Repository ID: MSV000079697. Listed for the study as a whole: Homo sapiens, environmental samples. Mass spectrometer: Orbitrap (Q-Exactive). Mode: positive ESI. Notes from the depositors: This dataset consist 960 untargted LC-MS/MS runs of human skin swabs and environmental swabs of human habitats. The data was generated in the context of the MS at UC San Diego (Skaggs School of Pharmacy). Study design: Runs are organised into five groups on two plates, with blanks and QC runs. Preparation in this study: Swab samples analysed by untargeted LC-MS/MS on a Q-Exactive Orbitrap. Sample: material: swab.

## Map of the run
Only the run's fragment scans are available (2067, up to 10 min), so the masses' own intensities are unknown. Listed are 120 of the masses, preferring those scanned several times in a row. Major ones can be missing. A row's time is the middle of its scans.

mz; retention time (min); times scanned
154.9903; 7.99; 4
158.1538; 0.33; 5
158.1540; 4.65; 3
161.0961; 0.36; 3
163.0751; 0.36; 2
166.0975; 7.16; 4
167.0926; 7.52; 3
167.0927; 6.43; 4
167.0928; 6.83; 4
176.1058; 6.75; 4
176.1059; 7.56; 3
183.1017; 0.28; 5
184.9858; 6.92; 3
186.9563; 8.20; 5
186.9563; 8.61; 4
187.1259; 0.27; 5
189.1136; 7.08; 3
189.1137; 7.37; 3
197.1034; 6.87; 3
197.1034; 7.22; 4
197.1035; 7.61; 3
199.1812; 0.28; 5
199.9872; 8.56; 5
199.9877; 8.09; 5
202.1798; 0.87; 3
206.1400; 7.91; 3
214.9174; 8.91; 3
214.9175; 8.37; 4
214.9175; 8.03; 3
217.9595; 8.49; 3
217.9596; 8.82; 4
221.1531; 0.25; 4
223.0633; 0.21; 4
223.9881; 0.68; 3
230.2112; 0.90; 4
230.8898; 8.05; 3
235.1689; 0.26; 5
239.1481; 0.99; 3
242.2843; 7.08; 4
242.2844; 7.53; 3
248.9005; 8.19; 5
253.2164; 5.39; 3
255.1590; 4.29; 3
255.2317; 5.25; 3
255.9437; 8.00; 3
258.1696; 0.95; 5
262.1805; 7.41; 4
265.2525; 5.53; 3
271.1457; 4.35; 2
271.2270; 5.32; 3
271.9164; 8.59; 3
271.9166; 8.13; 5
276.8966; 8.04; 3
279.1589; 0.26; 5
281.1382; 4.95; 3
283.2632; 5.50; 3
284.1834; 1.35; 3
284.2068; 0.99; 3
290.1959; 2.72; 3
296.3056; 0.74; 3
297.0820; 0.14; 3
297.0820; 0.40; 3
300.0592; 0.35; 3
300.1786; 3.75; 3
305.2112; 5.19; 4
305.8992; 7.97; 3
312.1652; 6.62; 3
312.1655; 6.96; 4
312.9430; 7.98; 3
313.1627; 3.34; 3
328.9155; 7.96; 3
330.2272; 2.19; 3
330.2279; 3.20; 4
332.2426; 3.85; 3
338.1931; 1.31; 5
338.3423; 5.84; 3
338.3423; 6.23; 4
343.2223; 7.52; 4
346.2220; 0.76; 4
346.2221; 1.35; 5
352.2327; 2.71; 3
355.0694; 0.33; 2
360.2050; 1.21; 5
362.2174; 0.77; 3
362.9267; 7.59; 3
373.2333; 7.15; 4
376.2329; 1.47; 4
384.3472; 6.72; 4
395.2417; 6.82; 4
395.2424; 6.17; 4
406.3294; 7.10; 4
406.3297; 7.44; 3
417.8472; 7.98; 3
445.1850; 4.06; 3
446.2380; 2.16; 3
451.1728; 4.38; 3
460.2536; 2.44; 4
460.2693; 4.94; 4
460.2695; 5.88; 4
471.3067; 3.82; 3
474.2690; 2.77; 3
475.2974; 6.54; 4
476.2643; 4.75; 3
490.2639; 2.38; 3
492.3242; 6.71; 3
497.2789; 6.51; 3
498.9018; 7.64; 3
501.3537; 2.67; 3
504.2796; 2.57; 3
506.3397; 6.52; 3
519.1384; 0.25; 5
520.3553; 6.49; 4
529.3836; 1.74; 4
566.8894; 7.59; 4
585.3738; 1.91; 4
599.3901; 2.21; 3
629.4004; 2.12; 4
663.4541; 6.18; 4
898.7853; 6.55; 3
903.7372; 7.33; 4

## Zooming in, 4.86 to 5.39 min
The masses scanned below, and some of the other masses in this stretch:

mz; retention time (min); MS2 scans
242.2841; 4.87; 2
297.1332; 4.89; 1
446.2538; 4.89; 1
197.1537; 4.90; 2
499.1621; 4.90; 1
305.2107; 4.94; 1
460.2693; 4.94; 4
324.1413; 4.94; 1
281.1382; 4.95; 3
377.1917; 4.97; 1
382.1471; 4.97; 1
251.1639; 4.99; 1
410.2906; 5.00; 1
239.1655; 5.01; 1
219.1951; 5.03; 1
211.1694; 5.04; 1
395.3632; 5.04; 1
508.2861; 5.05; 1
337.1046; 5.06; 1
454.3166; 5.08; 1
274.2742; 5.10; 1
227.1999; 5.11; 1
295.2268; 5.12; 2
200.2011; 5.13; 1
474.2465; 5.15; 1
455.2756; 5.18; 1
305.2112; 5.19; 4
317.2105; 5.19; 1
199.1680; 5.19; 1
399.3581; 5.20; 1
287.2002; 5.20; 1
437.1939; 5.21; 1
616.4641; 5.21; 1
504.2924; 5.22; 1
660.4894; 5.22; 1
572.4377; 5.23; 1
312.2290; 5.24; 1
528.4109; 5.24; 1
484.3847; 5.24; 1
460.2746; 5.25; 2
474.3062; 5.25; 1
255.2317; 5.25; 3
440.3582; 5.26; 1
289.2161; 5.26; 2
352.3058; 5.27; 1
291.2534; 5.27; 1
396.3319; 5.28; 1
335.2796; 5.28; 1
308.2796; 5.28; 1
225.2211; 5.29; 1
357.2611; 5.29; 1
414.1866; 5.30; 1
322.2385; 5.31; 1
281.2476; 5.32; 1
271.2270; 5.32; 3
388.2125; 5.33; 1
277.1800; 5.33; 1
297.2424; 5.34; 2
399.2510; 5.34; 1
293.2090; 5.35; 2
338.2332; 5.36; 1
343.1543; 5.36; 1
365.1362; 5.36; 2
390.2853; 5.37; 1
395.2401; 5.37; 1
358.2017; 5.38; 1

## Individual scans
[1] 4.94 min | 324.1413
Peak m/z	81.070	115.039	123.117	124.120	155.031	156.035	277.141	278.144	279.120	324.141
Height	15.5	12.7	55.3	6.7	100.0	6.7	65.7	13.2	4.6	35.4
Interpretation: C14H23NNaO6+; most likely C14H23NO6 as [M+Na]+. No structure assigned. Estimated probability 0.97. Class: Fatty Acyls.
Annotated peaks:
81.070 = C6H9+
115.039 = C5H7O3+
155.031 = C5H8NaO4+
279.120 = C13H20NaO5+ (loss of CH3NO)
324.141 = precursor

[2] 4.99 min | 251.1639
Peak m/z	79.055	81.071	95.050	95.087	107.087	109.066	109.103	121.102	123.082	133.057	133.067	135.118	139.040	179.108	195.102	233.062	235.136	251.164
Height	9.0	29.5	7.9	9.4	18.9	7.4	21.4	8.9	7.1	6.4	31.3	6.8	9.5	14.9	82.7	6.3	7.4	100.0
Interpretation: The ion is C15H23O3+. Estimated probability 0.98.
Annotated peaks:
81.071 = C6H9+
95.050 = C6H7O+
95.087 = C7H11+
109.066 = C7H9O+
121.102 = C9H13+
123.082 = C8H11O+
135.118 = C10H15+
139.040 = C7H7O3+
179.108 = C11H15O2+ (loss of C4H8O)
195.102 = C11H15O3+ (loss of C4H8)
251.164 = precursor

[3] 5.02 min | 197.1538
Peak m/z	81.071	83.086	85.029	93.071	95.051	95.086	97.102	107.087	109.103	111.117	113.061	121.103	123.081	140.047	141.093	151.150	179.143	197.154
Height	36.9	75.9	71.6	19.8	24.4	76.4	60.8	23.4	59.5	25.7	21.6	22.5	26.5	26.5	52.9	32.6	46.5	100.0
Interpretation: The ion is C12H21O2+. Estimated probability 0.98.
Annotated peaks:
81.071 = C6H9+
83.086 = C6H11+
85.029 = C4H5O2+
95.086 = C7H11+
97.102 = C7H13+
111.117 = C8H15+ (loss of C4H6O2)
123.081 = C8H11O+ (loss of C4H10O)
179.143 = C12H19O+ (loss of H2O)
197.154 = precursor

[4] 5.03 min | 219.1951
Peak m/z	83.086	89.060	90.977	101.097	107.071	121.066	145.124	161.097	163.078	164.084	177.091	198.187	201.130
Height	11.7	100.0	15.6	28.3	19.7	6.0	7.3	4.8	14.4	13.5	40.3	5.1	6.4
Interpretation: C12H27O3+; most likely C12H26O3 as [M+H]+. No structure assigned. Estimated probability 0.93. Class: Organooxygen compounds.
Annotated peaks:
83.086 = C6H11+
101.097 = C6H13O+
107.071 = C4H11O3+
Chance of each structure for C12H26O3 [M+H]+:
1-[2-(2-butoxyethoxy)ethoxy]butane, CCCCOCCOCCOCCCC 0.49
none of these 0.51

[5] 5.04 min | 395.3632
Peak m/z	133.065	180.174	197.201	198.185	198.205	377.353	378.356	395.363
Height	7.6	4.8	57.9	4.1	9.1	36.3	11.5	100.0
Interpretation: The ion is C24H47N2O2+. Estimated probability 0.96.
Annotated peaks:
133.065 = C9H9O+
180.174 = C12H22N+
197.201 = C12H25N2+
198.185 = C12H24NO+
377.353 = C24H45N2O+ (loss of H2O)
395.363 = precursor

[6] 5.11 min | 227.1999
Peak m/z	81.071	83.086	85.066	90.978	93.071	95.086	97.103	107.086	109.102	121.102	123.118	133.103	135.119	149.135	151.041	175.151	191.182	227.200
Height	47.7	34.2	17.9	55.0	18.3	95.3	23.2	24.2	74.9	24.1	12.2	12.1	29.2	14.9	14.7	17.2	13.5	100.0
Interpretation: C14H27O2+; most likely C14H26O2 as [M+H]+. No structure assigned. Estimated probability 0.98.
Annotated peaks:
81.071 = C6H9+
83.086 = C6H11+
95.086 = C7H11+
107.086 = C8H11+
109.102 = C8H13+
121.102 = C9H13+
227.200 = precursor

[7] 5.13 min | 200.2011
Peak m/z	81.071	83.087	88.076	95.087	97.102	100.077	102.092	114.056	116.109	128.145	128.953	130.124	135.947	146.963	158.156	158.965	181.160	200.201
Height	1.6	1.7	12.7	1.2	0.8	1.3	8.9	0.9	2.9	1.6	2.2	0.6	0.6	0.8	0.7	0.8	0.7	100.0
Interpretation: C12H26NO+; most likely C12H25NO as [M+H]+. No structure assigned. Estimated probability 0.99.
Annotated peaks:
88.076 = C4H10NO+
95.087 = C7H11+
97.102 = C7H13+
100.077 = C5H10NO+
102.092 = C5H12NO+ (loss of C7H14)
128.145 = C8H18N+ (loss of C4H8O)
200.201 = precursor

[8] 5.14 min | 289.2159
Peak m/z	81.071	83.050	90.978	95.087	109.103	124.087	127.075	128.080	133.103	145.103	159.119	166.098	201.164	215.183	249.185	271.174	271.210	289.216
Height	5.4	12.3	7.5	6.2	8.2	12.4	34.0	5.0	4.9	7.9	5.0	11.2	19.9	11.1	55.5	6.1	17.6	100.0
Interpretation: The ion is C19H29O2+. Estimated probability 0.94.
Annotated peaks:
83.050 = C5H7O+
127.075 = C7H11O2+
201.164 = C15H21+ (loss of C4H8O2)
249.185 = C16H25O2+ (loss of C3H4)
289.216 = precursor

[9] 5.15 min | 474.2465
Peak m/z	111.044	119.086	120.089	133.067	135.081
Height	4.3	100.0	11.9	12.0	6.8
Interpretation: Tentative composition C24H37NNaO7+. This ion alone may not settle the call. Estimated probability 0.72.
Annotated peaks:
111.044 = C6H7O2+
119.086 = C9H11+
135.081 = C9H11O+

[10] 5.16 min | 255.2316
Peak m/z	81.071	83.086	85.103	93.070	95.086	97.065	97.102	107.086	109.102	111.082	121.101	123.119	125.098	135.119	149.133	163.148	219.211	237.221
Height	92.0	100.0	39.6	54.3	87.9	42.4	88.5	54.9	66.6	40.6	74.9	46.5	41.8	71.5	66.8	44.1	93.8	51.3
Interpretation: The ion is C16H31O2+. Estimated probability 1.00. Class: Fatty Acyls.
Annotated peaks:
81.071 = C6H9+
83.086 = C6H11+
93.070 = C7H9+
95.086 = C7H11+
97.065 = C6H9O+
97.102 = C7H13+
107.086 = C8H11+
109.102 = C8H13+
121.101 = C9H13+
219.211 = C16H27+ (loss of 2 H2O)
237.221 = C16H29O+ (loss of H2O)

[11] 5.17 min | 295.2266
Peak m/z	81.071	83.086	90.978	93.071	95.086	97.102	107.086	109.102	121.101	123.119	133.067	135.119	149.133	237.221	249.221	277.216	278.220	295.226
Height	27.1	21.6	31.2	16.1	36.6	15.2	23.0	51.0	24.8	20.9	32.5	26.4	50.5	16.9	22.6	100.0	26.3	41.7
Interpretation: The ion is C18H31O3+. Estimated probability 1.00.
Annotated peaks:
81.071 = C6H9+
83.086 = C6H11+
95.086 = C7H11+
97.102 = C7H13+
107.086 = C8H11+
109.102 = C8H13+
121.101 = C9H13+
149.133 = C11H17+
237.221 = C16H29O+ (loss of C2H2O2)
249.221 = C17H29O+ (loss of CH2O2)
277.216 = C18H29O2+ (loss of H2O)
295.226 = precursor

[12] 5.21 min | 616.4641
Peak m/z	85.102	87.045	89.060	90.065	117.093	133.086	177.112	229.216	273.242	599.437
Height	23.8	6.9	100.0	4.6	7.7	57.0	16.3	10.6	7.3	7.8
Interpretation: Level 3: related to the [M+NH4]+ ion of Polidocanol, CCCCCCCCCCCCOCCOCCOCCOCCOCCOCCOCCOCCOCCO, with +O (+15.9949 Da). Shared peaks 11, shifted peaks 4. That gives C30H62O11 ([M+NH4]+). Suggests an extra oxygen (hydroxylated or oxidized form). The formula is firmer than the structure.
Annotated peaks:
85.102 = C6H13+
87.045 = C4H7O2+
89.060 = C4H9O2+
133.086 = C6H13O3+
177.112 = C8H17O4+
229.216 = C14H29O2+
273.242 = C16H33O3+
599.437 = C30H63O11+ (loss of NH3)

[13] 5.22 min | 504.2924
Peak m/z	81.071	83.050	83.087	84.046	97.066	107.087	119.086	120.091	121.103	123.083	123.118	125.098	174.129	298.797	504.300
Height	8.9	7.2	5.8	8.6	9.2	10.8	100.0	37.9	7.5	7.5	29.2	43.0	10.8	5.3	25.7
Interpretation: Low-mass fragments fit 174.129 C12H16N+, 119.086 C9H11+, 107.087 C8H11+, 97.066 C6H9O+.

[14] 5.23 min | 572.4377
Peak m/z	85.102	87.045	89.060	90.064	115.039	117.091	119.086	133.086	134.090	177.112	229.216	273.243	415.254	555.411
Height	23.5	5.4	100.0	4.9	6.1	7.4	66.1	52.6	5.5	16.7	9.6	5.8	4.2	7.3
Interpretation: C28H62NO10+; most likely C28H58O10 as [M+NH4]+. No structure assigned. Estimated probability 0.94. Class: Organooxygen compounds.
Annotated peaks:
85.102 = C6H13+
87.045 = C4H7O2+
89.060 = C4H9O2+
115.039 = C5H7O3+
117.091 = C6H13O2+
119.086 = C9H11+
133.086 = C6H13O3+
177.112 = C8H17O4+
229.216 = C14H29O2+
273.243 = C16H33O3+
415.254 = C18H39O10+
555.411 = C28H59O10+ (loss of NH3)
Chance of each structure for C28H58O10 [M+NH4]+:
CCCCCCCCCCOCCOCCOCCOCCOCCOCCOCCOCCOCCO 0.53
CC(C)CCCCCCCOCCOCCOCCOCCOCCOCCOCCOCCOCCO 0.04
none of these 0.43

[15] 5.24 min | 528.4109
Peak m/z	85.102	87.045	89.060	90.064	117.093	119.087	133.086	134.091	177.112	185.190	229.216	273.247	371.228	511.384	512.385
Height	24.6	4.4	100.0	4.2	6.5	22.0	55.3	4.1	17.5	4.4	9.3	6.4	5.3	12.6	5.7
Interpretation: C26H58NO9+; most likely C26H54O9 as [M+NH4]+. No structure assigned. Estimated probability 0.98. Class: Organooxygen compounds.
Annotated peaks:
85.102 = C6H13+
87.045 = C4H7O2+
89.060 = C4H9O2+
133.086 = C6H13O3+
177.112 = C8H17O4+
185.190 = C12H25O+
229.216 = C14H29O2+
371.228 = C16H35O9+
511.384 = C26H55O9+ (loss of NH3)
Chance of each structure for C26H54O9 [M+NH4]+:
CCCCCCCCCCOCCOCCOCCOCCOCCOCCOCCOCCO 0.46
CC(C)CCCCCCCOCCOCCOCCOCCOCCOCCOCCOCCO 0.05
none of these 0.49

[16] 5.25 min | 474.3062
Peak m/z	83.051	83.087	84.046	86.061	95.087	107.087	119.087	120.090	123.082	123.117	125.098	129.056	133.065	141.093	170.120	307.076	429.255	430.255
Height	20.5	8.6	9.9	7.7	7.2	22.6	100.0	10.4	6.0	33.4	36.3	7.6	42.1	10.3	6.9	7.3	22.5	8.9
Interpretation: The ion is C24H44NO8+. This scan alone may not settle the call. Much of the strong signal is not assigned to this ion.

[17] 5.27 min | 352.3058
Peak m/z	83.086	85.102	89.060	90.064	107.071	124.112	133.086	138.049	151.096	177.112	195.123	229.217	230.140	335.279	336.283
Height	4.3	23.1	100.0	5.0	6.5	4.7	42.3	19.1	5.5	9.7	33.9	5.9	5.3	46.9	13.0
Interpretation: C18H42NO5+; most likely C18H38O5 as [M+NH4]+. No structure assigned. Estimated probability 0.97. Class: Organooxygen compounds.
Annotated peaks:
83.086 = C6H11+
85.102 = C6H13+
107.071 = C4H11O3+
151.096 = C6H15O4+
195.123 = C8H19O5+
335.279 = C18H39O5+ (loss of NH3)
Chance of each structure for C18H38O5 [M+NH4]+:
2-[2-[2-(2-decoxyethoxy)ethoxy]ethoxy]ethanol, CCCCCCCCCCOCCOCCOCCOCCO 0.37
2-[2-[2-[2-(8-methylnonoxy)ethoxy]ethoxy]ethoxy]ethanol, CC(C)CCCCCCCOCCOCCOCCOCCO 0.05
none of these 0.58

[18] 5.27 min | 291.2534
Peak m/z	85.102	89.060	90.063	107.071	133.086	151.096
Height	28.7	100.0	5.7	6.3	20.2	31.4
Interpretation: C16H35O4+; most likely C16H34O4 as [M+H]+. No structure assigned. Estimated probability 0.98. Class: Organooxygen compounds.
Annotated peaks:
85.102 = C6H13+
107.071 = C4H11O3+
151.096 = C6H15O4+

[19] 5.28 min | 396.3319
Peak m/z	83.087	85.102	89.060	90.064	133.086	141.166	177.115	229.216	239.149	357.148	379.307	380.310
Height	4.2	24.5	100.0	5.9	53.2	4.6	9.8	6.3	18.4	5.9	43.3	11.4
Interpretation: C20H46NO6+; most likely C20H42O6 as [M+NH4]+. No structure assigned. Estimated probability 0.96. Class: Organooxygen compounds.
Annotated peaks:
85.102 = C6H13+
89.060 = C4H9O2+
133.086 = C6H13O3+
239.149 = C10H23O6+
379.307 = C20H43O6+ (loss of NH3)
Chance of each structure for C20H42O6 [M+NH4]+:
2-[2-[2-[2-(2-decoxyethoxy)ethoxy]ethoxy]ethoxy]ethanol, CCCCCCCCCCOCCOCCOCCOCCOCCO 0.52
CCCCC(C)CCCCOCCOCCOCCOCCOCCO 0.06
CCCCCCC(C)CCOCCOCCOCCOCCOCCO 0.05
CC(C)CCCCCCCOCCOCCOCCOCCOCCO 0.04
CCCCCC(C)CCCOCCOCCOCCOCCOCCO 0.04
none of these 0.29

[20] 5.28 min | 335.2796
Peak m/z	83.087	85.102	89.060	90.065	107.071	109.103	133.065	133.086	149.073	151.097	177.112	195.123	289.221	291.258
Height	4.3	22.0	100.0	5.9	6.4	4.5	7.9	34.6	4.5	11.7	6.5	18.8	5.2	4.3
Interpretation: Comes out with scan 17, and the two masses fit one molecule, C18H38O5, as [M+NH4]+ there and [M+H]+ here. That would make the ion C18H39O5+.
Annotated peaks:
85.102 = C6H13+
107.071 = C4H11O3+
151.097 = C6H15O4+
195.123 = C8H19O5+

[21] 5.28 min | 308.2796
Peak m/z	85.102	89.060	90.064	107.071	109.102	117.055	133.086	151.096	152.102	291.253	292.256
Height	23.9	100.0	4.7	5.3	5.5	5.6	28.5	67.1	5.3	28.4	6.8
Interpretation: Appears at about the same time as scan 18, and the two masses fit one molecule, C16H34O4, as [M+H]+ there and [M+NH4]+ here. Tentatively 2-[2-(2-decoxyethoxy)ethoxy]ethanol, CCCCCCCCCCOCCOCCOCCO or a related isomer (C16H34O4, [M+NH4]+). Estimated probability 0.55. Class: Organooxygen compounds.
Annotated peaks:
85.102 = C6H13+
107.071 = C4H11O3+
109.102 = C8H13+
117.055 = C5H9O3+
151.096 = C6H15O4+
291.253 = C16H35O4+ (loss of NH3)

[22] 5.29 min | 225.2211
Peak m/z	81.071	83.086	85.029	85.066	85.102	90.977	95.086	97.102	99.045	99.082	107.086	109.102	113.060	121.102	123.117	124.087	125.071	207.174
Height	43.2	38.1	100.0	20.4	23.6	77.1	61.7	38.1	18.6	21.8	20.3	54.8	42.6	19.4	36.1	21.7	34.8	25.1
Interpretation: C15H29O+; most likely C15H28O as [M+H]+. No structure assigned.

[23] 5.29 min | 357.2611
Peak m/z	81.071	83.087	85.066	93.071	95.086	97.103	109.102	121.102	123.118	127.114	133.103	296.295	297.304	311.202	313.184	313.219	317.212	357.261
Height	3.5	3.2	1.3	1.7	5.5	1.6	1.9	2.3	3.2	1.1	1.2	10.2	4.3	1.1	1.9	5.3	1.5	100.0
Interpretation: Comes out with scan 17, and together they fit one molecule, C18H38O5, as [M+NH4]+ there and [M+Na]+ here. So this ion is probably C18H38NaO5+.

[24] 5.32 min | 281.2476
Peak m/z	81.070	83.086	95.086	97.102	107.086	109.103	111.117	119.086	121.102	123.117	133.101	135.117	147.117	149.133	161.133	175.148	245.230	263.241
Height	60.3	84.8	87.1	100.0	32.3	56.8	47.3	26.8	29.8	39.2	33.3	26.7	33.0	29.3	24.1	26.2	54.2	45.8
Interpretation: The ion is C18H33O2+. Estimated probability 1.00. Class: Fatty Acyls.
Annotated peaks:
81.070 = C6H9+
83.086 = C6H11+
95.086 = C7H11+
97.102 = C7H13+
107.086 = C8H11+
111.117 = C8H15+
119.086 = C9H11+
121.102 = C9H13+
133.101 = C10H13+
135.117 = C10H15+
147.117 = C11H15+
149.133 = C11H17+

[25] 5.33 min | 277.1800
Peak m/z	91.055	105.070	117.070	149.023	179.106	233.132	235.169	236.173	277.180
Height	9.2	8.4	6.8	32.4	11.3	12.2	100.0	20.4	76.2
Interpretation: The ion is C17H25O3+. Estimated probability 1.00.
Annotated peaks:
91.055 = C7H7+
105.070 = C8H9+
117.070 = C9H9+
149.023 = C8H5O3+
179.106 = C11H15O2+ (loss of C6H10O)
235.169 = C15H23O2+ (loss of C2H2O)
277.180 = precursor

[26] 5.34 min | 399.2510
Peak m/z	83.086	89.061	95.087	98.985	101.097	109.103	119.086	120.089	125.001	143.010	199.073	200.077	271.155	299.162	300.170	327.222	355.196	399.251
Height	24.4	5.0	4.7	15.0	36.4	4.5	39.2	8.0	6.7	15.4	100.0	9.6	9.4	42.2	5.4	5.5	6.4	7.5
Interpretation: Formula C18H39O7P, ion [M+H]+. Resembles Tri(butoxyethyl)phosphate (CCCCOCCOP(=O)(OCCOCCCC)OCCOCCCC) but not peak for peak; possibly an isomer. Belongs to Organic acids and derivatives > Organic phosphoric acids and derivatives.
Annotated peaks:
83.086 = C6H11+
98.985 = H4O4P+
101.097 = C6H13O+
143.010 = C2H8O5P+
199.073 = C6H16O5P+
299.162 = C12H28O6P+
399.251 = precursor

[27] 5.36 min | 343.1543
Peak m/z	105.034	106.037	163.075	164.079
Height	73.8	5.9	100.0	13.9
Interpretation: The ion is C20H23O5+. Estimated probability 1.00. Class: Benzene and substituted derivatives.
Annotated peaks:
105.034 = C7H5O+
163.075 = C10H11O2+

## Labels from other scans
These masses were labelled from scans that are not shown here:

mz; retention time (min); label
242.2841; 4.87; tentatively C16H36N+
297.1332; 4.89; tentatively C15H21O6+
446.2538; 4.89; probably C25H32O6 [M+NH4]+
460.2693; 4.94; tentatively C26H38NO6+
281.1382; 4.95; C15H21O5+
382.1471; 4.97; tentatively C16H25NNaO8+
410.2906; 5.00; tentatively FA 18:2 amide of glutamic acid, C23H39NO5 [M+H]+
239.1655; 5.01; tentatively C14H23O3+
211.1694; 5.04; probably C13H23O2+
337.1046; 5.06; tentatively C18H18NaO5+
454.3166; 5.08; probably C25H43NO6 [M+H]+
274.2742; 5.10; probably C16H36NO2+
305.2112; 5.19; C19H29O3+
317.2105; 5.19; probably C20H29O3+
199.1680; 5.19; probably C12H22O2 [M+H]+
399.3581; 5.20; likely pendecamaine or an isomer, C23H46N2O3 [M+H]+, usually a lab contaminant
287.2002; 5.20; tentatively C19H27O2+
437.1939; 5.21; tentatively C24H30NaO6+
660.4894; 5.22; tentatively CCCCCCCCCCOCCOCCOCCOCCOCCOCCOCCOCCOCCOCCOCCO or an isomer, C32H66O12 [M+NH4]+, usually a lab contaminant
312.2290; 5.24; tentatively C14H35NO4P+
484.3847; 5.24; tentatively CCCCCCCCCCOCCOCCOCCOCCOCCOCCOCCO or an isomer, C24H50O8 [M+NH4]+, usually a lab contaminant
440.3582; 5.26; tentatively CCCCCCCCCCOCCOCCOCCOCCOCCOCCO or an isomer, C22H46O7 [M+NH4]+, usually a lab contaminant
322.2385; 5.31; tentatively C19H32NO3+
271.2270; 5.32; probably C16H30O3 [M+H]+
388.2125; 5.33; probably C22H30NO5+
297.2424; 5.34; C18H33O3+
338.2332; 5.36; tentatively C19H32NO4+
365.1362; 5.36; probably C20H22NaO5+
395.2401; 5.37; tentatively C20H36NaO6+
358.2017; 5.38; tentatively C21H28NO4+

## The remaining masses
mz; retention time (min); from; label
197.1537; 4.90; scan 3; C12H21O2+
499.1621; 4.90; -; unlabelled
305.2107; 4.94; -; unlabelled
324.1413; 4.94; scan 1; probably C14H23NO6 [M+Na]+
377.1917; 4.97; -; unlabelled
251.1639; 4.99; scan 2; C15H23O3+
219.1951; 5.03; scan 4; probably C12H26O3 [M+H]+
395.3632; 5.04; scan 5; C24H47N2O2+
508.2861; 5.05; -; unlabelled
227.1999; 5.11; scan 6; probably C14H26O2 [M+H]+
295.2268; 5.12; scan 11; C18H31O3+
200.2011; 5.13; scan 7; probably C12H25NO [M+H]+
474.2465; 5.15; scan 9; tentatively C24H37NNaO7+
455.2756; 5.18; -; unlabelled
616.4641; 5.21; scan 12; probably C30H62O11 [M+NH4]+, in a PEG-type series, so probably a contaminant
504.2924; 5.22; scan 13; unlabelled
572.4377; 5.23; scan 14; probably C28H58O10 [M+NH4]+, in a PEG-type series, so probably a contaminant
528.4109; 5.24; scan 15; probably C26H54O9 [M+NH4]+, in a PEG-type series, so probably a contaminant
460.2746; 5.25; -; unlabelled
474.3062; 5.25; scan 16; probably C24H44NO8+ (the spectrum may be mixed)
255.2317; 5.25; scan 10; C16H31O2+
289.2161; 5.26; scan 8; C19H29O2+
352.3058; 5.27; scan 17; probably C18H38O5 [M+NH4]+, in a PEG-type series, so probably a contaminant
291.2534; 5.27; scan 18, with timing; probably [M+H]+ of the molecule that gives 308.2796 (tentatively 2-[2-(2-decoxyethoxy)ethoxy]ethanol or an isomer), usually a lab contaminant
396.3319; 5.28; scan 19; probably C20H42O6 [M+NH4]+, in a PEG-type series, so probably a contaminant
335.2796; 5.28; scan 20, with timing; probably [M+H]+ of the molecule that gives 352.3058 (C18H38O5), in a PEG-type series, so probably a contaminant
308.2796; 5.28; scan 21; tentatively 2-[2-(2-decoxyethoxy)ethoxy]ethanol or an isomer, C16H34O4 [M+NH4]+, usually a lab contaminant
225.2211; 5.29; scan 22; probably C15H28O [M+H]+
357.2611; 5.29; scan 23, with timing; probably [M+Na]+ of the molecule that gives 352.3058 (C18H38O5), in a PEG-type series, so probably a contaminant
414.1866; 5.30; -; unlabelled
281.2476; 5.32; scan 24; C18H33O2+
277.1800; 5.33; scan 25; C17H25O3+
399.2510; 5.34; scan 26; tentatively Tri(butoxyethyl)phosphate or an isomer, C18H39O7P [M+H]+, usually a lab contaminant
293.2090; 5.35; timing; probably [M+Na]+ of the molecule that gives 271.2270 (C16H30O3)
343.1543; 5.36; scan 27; C20H23O5+
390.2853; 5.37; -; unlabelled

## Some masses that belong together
- At 5.27 min, 3 masses probably come from one molecule, C18H38O5, in a PEG-type series, so probably a contaminant: 352.3058 [M+NH4]+, 335.2796 [M+H]+ and 357.2611 [M+Na]+.
- At 5.28 min, 2 masses probably come from one molecule, tentatively 2-[2-(2-decoxyethoxy)ethoxy]ethanol or an isomer (C16H34O4), usually a lab contaminant: 308.2796 [M+NH4]+ and 291.2534 [M+H]+.
- At 5.32 min, 2 masses probably come from one molecule, C16H30O3: 271.2270 [M+H]+ and 293.2090 [M+Na]+.